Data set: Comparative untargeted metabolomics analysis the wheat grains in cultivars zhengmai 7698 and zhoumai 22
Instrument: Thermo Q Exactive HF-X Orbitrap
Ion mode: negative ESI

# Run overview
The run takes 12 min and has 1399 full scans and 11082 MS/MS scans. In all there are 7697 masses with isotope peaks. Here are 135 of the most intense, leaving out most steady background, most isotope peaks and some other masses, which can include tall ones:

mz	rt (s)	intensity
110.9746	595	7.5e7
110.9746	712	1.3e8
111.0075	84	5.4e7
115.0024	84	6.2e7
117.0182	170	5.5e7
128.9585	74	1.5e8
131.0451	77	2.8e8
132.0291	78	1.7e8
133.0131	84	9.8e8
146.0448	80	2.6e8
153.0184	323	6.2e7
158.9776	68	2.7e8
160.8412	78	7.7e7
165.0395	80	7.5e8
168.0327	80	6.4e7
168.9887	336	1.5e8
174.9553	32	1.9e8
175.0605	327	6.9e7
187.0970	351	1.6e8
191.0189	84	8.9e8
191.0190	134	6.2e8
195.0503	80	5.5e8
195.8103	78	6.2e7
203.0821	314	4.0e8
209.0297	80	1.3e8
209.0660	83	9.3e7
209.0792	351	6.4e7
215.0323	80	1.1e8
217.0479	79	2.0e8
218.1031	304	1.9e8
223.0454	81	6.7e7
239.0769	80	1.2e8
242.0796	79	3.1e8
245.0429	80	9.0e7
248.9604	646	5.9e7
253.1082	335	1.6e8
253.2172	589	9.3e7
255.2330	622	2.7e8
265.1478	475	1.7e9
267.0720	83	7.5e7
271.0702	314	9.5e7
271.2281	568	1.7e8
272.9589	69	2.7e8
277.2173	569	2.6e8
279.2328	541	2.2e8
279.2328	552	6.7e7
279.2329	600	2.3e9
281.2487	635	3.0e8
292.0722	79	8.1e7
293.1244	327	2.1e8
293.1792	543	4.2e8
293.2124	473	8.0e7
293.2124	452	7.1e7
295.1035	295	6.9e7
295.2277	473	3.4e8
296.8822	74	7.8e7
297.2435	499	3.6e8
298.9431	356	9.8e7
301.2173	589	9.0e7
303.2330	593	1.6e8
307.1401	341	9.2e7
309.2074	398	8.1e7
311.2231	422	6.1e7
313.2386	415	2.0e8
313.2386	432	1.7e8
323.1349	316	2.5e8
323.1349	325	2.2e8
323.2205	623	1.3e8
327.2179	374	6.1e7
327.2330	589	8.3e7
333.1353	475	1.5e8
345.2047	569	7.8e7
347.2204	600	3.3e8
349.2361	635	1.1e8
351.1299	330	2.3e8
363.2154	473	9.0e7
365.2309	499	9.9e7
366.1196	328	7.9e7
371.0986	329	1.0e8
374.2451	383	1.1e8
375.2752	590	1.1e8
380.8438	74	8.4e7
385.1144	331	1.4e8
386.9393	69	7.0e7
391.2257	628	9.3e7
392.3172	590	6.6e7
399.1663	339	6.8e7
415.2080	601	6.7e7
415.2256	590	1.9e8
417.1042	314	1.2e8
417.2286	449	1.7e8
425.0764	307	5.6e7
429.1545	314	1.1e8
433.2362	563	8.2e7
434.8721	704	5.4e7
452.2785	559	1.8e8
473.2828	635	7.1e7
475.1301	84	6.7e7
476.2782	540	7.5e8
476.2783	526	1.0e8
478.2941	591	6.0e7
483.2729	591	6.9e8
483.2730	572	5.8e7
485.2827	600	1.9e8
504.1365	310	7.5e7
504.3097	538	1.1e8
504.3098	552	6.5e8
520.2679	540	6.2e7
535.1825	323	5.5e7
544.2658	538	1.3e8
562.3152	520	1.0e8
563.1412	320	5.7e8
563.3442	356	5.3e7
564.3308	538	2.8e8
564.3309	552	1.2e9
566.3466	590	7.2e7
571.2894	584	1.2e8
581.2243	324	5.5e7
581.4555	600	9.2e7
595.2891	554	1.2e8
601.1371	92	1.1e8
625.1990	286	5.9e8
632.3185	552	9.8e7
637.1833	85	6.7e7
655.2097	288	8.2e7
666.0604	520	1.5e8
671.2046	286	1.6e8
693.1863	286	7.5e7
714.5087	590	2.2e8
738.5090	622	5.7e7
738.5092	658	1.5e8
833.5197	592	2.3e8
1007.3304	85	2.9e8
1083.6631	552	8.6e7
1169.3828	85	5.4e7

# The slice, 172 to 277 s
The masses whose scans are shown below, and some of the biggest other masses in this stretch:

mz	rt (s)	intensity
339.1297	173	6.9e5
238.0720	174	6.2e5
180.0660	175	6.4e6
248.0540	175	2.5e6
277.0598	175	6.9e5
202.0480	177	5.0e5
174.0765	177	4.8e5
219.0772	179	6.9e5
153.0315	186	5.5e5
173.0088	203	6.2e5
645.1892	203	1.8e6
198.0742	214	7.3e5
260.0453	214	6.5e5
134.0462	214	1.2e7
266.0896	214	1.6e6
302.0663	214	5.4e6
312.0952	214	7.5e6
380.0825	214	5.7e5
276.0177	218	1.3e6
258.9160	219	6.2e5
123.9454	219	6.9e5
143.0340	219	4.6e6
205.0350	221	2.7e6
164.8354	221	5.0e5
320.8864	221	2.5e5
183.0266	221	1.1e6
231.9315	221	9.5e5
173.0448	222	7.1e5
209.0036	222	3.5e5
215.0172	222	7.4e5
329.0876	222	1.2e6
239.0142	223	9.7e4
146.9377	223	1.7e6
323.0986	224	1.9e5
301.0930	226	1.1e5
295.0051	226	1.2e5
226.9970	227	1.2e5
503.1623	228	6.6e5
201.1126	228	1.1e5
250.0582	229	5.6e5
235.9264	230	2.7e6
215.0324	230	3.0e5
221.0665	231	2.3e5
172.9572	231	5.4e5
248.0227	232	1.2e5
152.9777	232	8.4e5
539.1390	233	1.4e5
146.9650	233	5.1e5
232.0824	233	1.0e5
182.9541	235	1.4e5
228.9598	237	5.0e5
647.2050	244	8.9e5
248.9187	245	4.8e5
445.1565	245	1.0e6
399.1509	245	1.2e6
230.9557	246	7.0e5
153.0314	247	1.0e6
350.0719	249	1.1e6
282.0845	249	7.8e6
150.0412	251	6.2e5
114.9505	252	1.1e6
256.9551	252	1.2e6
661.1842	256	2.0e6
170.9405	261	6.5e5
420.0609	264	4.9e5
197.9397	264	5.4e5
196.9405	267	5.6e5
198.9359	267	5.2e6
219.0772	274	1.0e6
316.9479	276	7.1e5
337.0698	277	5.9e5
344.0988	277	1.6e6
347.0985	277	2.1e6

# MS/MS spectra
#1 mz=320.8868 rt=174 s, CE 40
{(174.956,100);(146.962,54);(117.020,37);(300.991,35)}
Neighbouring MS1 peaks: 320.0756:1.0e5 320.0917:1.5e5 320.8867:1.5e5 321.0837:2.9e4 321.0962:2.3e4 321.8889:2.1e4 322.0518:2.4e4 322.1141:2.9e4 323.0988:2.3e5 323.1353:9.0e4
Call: Likely inorganic or metal-containing ion. This scan alone may not settle the call.

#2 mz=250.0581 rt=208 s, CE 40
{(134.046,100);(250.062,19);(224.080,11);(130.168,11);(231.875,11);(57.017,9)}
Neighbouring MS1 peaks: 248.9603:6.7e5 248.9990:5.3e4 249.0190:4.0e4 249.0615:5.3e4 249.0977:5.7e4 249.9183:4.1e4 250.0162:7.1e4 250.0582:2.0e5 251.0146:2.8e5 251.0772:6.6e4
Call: Best ion formula, uncertain: C9H8N5O4-.
Fragment ions: m/z 134.046 C5H4N5-

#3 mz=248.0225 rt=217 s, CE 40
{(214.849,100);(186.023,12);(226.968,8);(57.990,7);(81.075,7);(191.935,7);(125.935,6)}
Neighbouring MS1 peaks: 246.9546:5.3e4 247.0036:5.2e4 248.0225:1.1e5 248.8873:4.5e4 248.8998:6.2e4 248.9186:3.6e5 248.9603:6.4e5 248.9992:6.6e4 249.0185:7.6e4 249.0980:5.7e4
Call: Likely inorganic or metal-containing ion.

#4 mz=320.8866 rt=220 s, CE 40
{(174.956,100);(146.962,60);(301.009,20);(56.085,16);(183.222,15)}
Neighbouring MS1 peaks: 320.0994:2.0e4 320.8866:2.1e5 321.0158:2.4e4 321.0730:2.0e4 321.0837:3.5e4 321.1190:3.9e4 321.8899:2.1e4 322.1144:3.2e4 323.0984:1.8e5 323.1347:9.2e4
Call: Likely inorganic or metal-containing ion. This scan alone may not settle the call.

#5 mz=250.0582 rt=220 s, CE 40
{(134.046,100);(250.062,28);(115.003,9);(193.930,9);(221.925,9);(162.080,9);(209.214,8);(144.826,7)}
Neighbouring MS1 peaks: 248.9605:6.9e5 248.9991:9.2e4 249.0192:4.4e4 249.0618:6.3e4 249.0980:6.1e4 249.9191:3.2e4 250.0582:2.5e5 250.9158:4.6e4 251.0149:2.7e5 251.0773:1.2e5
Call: Best ion formula, uncertain: C9H8N5O4-. This scan alone may not settle the call.
Fragment ions: m/z 134.046 C5H4N5- | m/z 115.003 C4H3O4-

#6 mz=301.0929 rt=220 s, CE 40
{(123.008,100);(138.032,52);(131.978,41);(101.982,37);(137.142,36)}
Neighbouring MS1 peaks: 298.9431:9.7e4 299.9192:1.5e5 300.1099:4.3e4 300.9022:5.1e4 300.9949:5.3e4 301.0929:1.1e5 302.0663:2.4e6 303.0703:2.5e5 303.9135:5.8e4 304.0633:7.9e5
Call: Composition C13H17O8-; not identified further.
Fragment ions: m/z 138.032 C7H6O3-•
Candidates for C13H18O8 [M-H]-, with the chance of each: Tachioside, COc1cc(OC2OC(CO)C(O)C(O)C2O)ccc1O 0.18 | COc1ccc(O)c(OC2OC(CO)C(O)C(O)C2O)c1 0.08 | Methoxybenzenediol + O-Hex, COc1cc(O)ccc1OC1OC(CO)C(O)C(O)C1O 0.04 | salirepin, OCc1cc(O)ccc1OC1OC(CO)C(O)C(O)C1O 0.03 | not listed 0.67

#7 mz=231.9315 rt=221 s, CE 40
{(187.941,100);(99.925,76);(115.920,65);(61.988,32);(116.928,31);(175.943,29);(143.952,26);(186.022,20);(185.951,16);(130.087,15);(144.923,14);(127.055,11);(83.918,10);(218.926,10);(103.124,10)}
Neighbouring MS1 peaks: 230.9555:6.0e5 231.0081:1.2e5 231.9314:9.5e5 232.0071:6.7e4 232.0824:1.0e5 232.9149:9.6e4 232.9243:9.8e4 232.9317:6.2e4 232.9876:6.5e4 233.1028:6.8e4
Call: Likely inorganic or metal-containing ion.

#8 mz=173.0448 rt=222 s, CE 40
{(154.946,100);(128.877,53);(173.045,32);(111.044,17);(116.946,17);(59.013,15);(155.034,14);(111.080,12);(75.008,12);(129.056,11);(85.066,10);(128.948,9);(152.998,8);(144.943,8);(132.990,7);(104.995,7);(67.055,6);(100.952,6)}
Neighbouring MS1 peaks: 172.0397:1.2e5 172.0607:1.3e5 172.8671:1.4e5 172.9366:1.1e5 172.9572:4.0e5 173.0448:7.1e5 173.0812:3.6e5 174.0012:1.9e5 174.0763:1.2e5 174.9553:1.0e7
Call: Best ion formula, uncertain: C7H9O5-. Some main peaks are unassigned, so the spectrum may be mixed. The spectrum may be mixed.

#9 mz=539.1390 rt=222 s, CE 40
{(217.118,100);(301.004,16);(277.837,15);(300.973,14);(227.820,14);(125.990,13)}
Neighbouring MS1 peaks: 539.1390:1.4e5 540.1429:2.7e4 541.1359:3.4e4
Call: Composition C18H32ClO16-; not identified further. Another ion of the same compound would help confirm this. Some main peaks are unassigned, so the spectrum may be mixed.

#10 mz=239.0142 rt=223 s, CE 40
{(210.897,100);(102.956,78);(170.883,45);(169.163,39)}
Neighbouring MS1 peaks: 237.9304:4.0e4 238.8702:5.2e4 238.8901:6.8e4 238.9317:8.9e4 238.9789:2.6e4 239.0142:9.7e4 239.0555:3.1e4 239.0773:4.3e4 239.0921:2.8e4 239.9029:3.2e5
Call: Likely inorganic or metal-containing ion. The spectrum may be mixed.

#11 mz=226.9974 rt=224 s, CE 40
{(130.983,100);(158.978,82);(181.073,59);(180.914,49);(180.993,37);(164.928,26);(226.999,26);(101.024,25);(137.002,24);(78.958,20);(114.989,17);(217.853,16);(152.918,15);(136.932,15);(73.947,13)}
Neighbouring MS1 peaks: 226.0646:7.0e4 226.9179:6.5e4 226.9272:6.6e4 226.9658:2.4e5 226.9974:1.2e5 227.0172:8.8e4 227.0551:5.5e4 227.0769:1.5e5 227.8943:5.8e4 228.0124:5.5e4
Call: Likely inorganic or metal-containing ion. The spectrum may be mixed.

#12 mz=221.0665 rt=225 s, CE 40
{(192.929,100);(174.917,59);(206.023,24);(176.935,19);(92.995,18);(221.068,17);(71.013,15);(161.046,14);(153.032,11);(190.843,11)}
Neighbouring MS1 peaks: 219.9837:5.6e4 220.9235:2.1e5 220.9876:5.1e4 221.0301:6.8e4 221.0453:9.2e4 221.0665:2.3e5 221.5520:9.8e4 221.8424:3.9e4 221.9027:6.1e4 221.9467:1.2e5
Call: Best ion formula, uncertain: C8H13O7-. Another ion of the same compound would help confirm this. Some main peaks are unassigned, so the spectrum may be mixed. The spectrum may be mixed.

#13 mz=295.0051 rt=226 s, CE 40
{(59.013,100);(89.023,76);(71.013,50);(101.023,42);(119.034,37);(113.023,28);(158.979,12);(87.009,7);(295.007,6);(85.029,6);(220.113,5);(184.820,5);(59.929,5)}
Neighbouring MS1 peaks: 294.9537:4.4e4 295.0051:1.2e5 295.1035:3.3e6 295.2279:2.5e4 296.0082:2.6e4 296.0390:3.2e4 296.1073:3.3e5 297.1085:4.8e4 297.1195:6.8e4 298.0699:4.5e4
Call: Formula: undetermined. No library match. The spectrum may be mixed.

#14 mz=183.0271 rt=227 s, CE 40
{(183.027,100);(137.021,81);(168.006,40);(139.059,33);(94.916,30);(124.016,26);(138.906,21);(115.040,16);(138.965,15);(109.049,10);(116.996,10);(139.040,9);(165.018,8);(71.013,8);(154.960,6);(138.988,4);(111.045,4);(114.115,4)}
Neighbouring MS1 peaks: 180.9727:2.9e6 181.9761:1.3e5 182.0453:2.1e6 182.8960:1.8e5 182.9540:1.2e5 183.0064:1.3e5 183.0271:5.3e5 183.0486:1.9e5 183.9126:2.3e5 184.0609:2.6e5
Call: Neutral losses: CH2O2 to 137.021. Formula: undetermined. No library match. The spectrum may be mixed.

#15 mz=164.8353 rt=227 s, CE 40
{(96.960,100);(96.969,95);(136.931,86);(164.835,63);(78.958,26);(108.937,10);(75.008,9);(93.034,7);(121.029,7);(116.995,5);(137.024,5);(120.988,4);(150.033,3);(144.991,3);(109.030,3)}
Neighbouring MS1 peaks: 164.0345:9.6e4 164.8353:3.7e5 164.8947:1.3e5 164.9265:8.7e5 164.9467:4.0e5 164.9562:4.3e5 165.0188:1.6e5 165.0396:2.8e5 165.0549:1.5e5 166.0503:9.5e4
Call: Likely inorganic or metal-containing ion. The spectrum may be mixed.

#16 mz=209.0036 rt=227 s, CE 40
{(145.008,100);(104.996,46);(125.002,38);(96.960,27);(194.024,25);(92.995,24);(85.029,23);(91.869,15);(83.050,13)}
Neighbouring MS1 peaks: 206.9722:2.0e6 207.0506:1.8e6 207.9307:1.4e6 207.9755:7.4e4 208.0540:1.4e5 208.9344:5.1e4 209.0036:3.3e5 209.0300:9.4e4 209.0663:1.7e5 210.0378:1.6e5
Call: Best ion formula, uncertain: C5H3F6O2-. The spectrum may be mixed.
Fragment ions: m/z 145.008 C4H2F5- (loss of CHFO2) | m/z 104.996 C4F3- | m/z 92.995 C3F3-

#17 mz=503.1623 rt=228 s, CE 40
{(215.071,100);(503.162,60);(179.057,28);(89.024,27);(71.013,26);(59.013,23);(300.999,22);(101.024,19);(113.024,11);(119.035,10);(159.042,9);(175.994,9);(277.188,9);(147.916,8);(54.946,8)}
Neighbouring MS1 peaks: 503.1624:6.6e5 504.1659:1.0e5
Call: Formula: undetermined. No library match.

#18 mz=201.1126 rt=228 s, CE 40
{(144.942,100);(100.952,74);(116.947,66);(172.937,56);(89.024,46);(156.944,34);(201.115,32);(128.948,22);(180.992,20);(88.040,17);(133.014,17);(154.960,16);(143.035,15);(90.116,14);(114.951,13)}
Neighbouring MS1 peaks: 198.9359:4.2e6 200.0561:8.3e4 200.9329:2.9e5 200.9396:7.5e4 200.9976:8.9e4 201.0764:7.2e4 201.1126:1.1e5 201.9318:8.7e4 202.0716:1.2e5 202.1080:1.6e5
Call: Formula: undetermined. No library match. The spectrum may be mixed.

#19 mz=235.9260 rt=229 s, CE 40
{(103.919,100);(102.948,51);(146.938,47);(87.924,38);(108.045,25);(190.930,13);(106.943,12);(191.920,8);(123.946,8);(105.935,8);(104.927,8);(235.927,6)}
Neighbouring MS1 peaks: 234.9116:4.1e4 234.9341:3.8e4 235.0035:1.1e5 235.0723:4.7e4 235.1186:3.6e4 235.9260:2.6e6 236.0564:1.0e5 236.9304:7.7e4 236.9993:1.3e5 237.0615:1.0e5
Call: Likely inorganic or metal-containing ion.

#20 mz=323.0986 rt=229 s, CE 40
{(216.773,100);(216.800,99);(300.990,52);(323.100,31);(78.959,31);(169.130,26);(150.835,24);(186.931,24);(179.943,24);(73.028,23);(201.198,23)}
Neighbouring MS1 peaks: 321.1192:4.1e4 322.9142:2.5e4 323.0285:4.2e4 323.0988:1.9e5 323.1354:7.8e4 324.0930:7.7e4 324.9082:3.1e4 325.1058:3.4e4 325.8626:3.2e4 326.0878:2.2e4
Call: Composition C12H19O10-; not identified further. This scan alone may not settle the call. Some main peaks are unassigned, so the spectrum may be mixed.

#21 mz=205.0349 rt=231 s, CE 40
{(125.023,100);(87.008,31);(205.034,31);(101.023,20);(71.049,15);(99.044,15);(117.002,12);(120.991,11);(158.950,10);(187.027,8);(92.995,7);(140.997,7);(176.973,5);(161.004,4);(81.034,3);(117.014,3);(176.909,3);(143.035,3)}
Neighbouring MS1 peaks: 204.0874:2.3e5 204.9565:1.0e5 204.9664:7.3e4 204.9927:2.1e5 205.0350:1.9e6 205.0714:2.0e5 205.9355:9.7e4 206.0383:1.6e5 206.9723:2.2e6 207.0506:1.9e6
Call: Composition C7H9O7-; not identified further. Class: Carboxylic acids and derivatives.
Fragment ions: m/z 205.034 C7H9O7- (precursor) | m/z 125.023 C6H5O3- (loss of CH4O4) | m/z 101.023 C4H5O3- | m/z 99.044 C5H7O2- | m/z 87.008 C3H3O3- | m/z 71.049 C4H7O-

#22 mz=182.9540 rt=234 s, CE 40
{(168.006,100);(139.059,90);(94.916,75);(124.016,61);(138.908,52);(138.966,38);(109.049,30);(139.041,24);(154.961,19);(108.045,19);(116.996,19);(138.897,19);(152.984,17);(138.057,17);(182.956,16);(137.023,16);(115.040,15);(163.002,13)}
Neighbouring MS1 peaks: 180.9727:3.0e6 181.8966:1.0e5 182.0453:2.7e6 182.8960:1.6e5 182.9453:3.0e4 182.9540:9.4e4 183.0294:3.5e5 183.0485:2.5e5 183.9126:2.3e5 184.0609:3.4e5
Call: Formula: undetermined. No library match. The spectrum may be mixed.

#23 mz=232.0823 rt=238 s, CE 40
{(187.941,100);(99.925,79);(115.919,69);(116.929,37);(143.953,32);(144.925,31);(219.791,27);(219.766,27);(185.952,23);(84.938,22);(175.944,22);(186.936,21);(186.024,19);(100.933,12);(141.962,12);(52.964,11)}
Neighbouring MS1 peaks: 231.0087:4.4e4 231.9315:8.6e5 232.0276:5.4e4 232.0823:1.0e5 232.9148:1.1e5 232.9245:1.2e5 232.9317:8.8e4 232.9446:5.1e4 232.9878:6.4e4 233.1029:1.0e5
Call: Likely inorganic or metal-containing ion. The spectrum may be mixed.

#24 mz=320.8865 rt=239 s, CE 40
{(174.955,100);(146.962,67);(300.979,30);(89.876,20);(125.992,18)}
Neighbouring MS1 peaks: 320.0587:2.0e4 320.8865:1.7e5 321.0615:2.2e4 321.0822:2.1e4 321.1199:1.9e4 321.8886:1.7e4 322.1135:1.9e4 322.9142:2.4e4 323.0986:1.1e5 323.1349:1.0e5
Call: Likely inorganic or metal-containing ion.

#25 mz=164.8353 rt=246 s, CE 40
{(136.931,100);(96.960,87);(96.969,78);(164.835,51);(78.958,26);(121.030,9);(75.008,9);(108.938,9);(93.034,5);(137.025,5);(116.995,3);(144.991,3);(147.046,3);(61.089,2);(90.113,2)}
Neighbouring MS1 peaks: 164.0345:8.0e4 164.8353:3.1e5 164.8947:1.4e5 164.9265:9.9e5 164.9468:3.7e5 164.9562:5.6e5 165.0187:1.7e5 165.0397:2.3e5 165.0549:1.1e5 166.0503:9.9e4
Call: Likely inorganic or metal-containing ion. The spectrum may be mixed.

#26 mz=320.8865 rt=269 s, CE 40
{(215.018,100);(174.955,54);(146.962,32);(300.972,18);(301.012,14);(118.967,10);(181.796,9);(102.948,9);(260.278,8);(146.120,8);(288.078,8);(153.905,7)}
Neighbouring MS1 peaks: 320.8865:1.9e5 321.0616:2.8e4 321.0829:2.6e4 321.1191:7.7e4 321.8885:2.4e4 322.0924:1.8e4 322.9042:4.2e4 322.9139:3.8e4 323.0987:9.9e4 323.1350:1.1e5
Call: Likely inorganic or metal-containing ion. This scan alone may not settle the call.

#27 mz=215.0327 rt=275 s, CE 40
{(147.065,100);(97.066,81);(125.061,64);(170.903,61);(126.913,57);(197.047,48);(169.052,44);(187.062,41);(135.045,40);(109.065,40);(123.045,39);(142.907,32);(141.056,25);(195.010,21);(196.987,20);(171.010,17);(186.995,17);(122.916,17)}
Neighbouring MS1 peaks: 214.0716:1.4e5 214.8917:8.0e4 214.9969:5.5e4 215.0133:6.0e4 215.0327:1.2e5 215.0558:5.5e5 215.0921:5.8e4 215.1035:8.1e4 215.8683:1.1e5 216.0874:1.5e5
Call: Likely inorganic or metal-containing ion. This scan alone may not settle the call. The spectrum may be mixed.

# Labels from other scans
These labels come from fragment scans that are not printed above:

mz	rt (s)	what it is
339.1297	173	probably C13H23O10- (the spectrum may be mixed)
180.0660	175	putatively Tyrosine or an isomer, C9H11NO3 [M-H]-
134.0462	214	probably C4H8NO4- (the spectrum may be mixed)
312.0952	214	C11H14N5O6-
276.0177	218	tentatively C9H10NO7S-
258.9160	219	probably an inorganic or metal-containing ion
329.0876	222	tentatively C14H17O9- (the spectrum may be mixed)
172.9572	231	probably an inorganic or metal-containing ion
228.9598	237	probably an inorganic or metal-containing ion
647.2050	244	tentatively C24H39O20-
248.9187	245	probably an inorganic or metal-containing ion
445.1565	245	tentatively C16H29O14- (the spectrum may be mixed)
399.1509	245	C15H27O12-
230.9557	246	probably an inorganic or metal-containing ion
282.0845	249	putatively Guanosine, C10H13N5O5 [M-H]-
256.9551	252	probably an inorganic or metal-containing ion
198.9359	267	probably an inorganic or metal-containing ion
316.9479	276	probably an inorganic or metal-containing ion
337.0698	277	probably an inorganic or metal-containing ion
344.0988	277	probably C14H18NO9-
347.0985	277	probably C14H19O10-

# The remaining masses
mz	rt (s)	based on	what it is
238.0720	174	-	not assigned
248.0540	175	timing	probably [M-H+HCOONa]- of the molecule that gives 180.0660 (putatively Tyrosine or an isomer)
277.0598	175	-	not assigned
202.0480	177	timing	probably [M+Na-2H]- of the molecule that gives 180.0660 (putatively Tyrosine or an isomer)
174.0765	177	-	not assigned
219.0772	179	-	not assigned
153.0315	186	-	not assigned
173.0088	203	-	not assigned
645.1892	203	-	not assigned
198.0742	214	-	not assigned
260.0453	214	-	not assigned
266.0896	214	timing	probably [M-H]- of the molecule that gives 312.0952 (C10H13N5O4)
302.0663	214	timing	probably [M+Cl]- of the molecule that gives 312.0952 (C10H13N5O4)
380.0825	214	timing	probably [M+HCOO+HCOONa]- of the molecule that gives 312.0952 (C10H13N5O4)
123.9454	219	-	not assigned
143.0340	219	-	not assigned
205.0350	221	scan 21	C7H9O7-
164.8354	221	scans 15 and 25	probably an inorganic or metal-containing ion
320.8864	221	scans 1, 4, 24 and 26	probably an inorganic or metal-containing ion
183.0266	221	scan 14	not assigned
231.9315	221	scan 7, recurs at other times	probably an inorganic or metal-containing ion (perhaps background, or a peak's tail)
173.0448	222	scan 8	tentatively C7H9O5- (the spectrum may be mixed)
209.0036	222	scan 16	tentatively C5H3F6O2- (the spectrum may be mixed)
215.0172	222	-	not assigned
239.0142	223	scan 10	probably an inorganic or metal-containing ion
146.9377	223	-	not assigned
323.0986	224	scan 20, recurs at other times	probably C12H19O10- (the spectrum may be mixed) (perhaps background, or a peak's tail)
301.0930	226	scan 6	C13H17O8-
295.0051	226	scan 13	not assigned
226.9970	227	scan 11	probably an inorganic or metal-containing ion
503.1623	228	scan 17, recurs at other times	not assigned (perhaps background, or a peak's tail)
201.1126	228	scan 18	not assigned
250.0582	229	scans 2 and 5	tentatively C9H8N5O4-
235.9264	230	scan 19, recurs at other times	probably an inorganic or metal-containing ion (perhaps background, or a peak's tail)
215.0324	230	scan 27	probably an inorganic or metal-containing ion
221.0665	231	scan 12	tentatively C8H13O7- (the spectrum may be mixed)
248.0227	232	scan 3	probably an inorganic or metal-containing ion
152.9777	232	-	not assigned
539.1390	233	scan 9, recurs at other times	probably C18H32ClO16- (the spectrum may be mixed) (perhaps background, or a peak's tail)
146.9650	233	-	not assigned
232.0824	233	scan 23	probably an inorganic or metal-containing ion
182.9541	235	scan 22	not assigned
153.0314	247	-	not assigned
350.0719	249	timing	probably [M-H+HCOONa]- of the molecule that gives 282.0845 (putatively Guanosine)
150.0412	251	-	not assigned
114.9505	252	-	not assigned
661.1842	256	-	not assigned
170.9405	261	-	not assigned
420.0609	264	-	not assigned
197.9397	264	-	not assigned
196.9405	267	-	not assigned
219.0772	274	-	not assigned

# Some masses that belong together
- At 175 s, 3 masses probably come from one molecule, putatively Tyrosine or an isomer (C9H11NO3): 180.0660 [M-H]-, 202.0480 [M+Na-2H]- and 248.0540 [M-H+HCOONa]-.
- At 214 s, 4 masses probably come from one molecule, C10H13N5O4: 312.0952 [M+HCOO]-, 266.0896 [M-H]-, 302.0663 [M+Cl]- and 380.0825 [M+HCOO+HCOONa]-.
- At 249 s, 2 masses probably come from one molecule, putatively Guanosine (C10H13N5O5): 282.0845 [M-H]- and 350.0719 [M-H+HCOONa]-.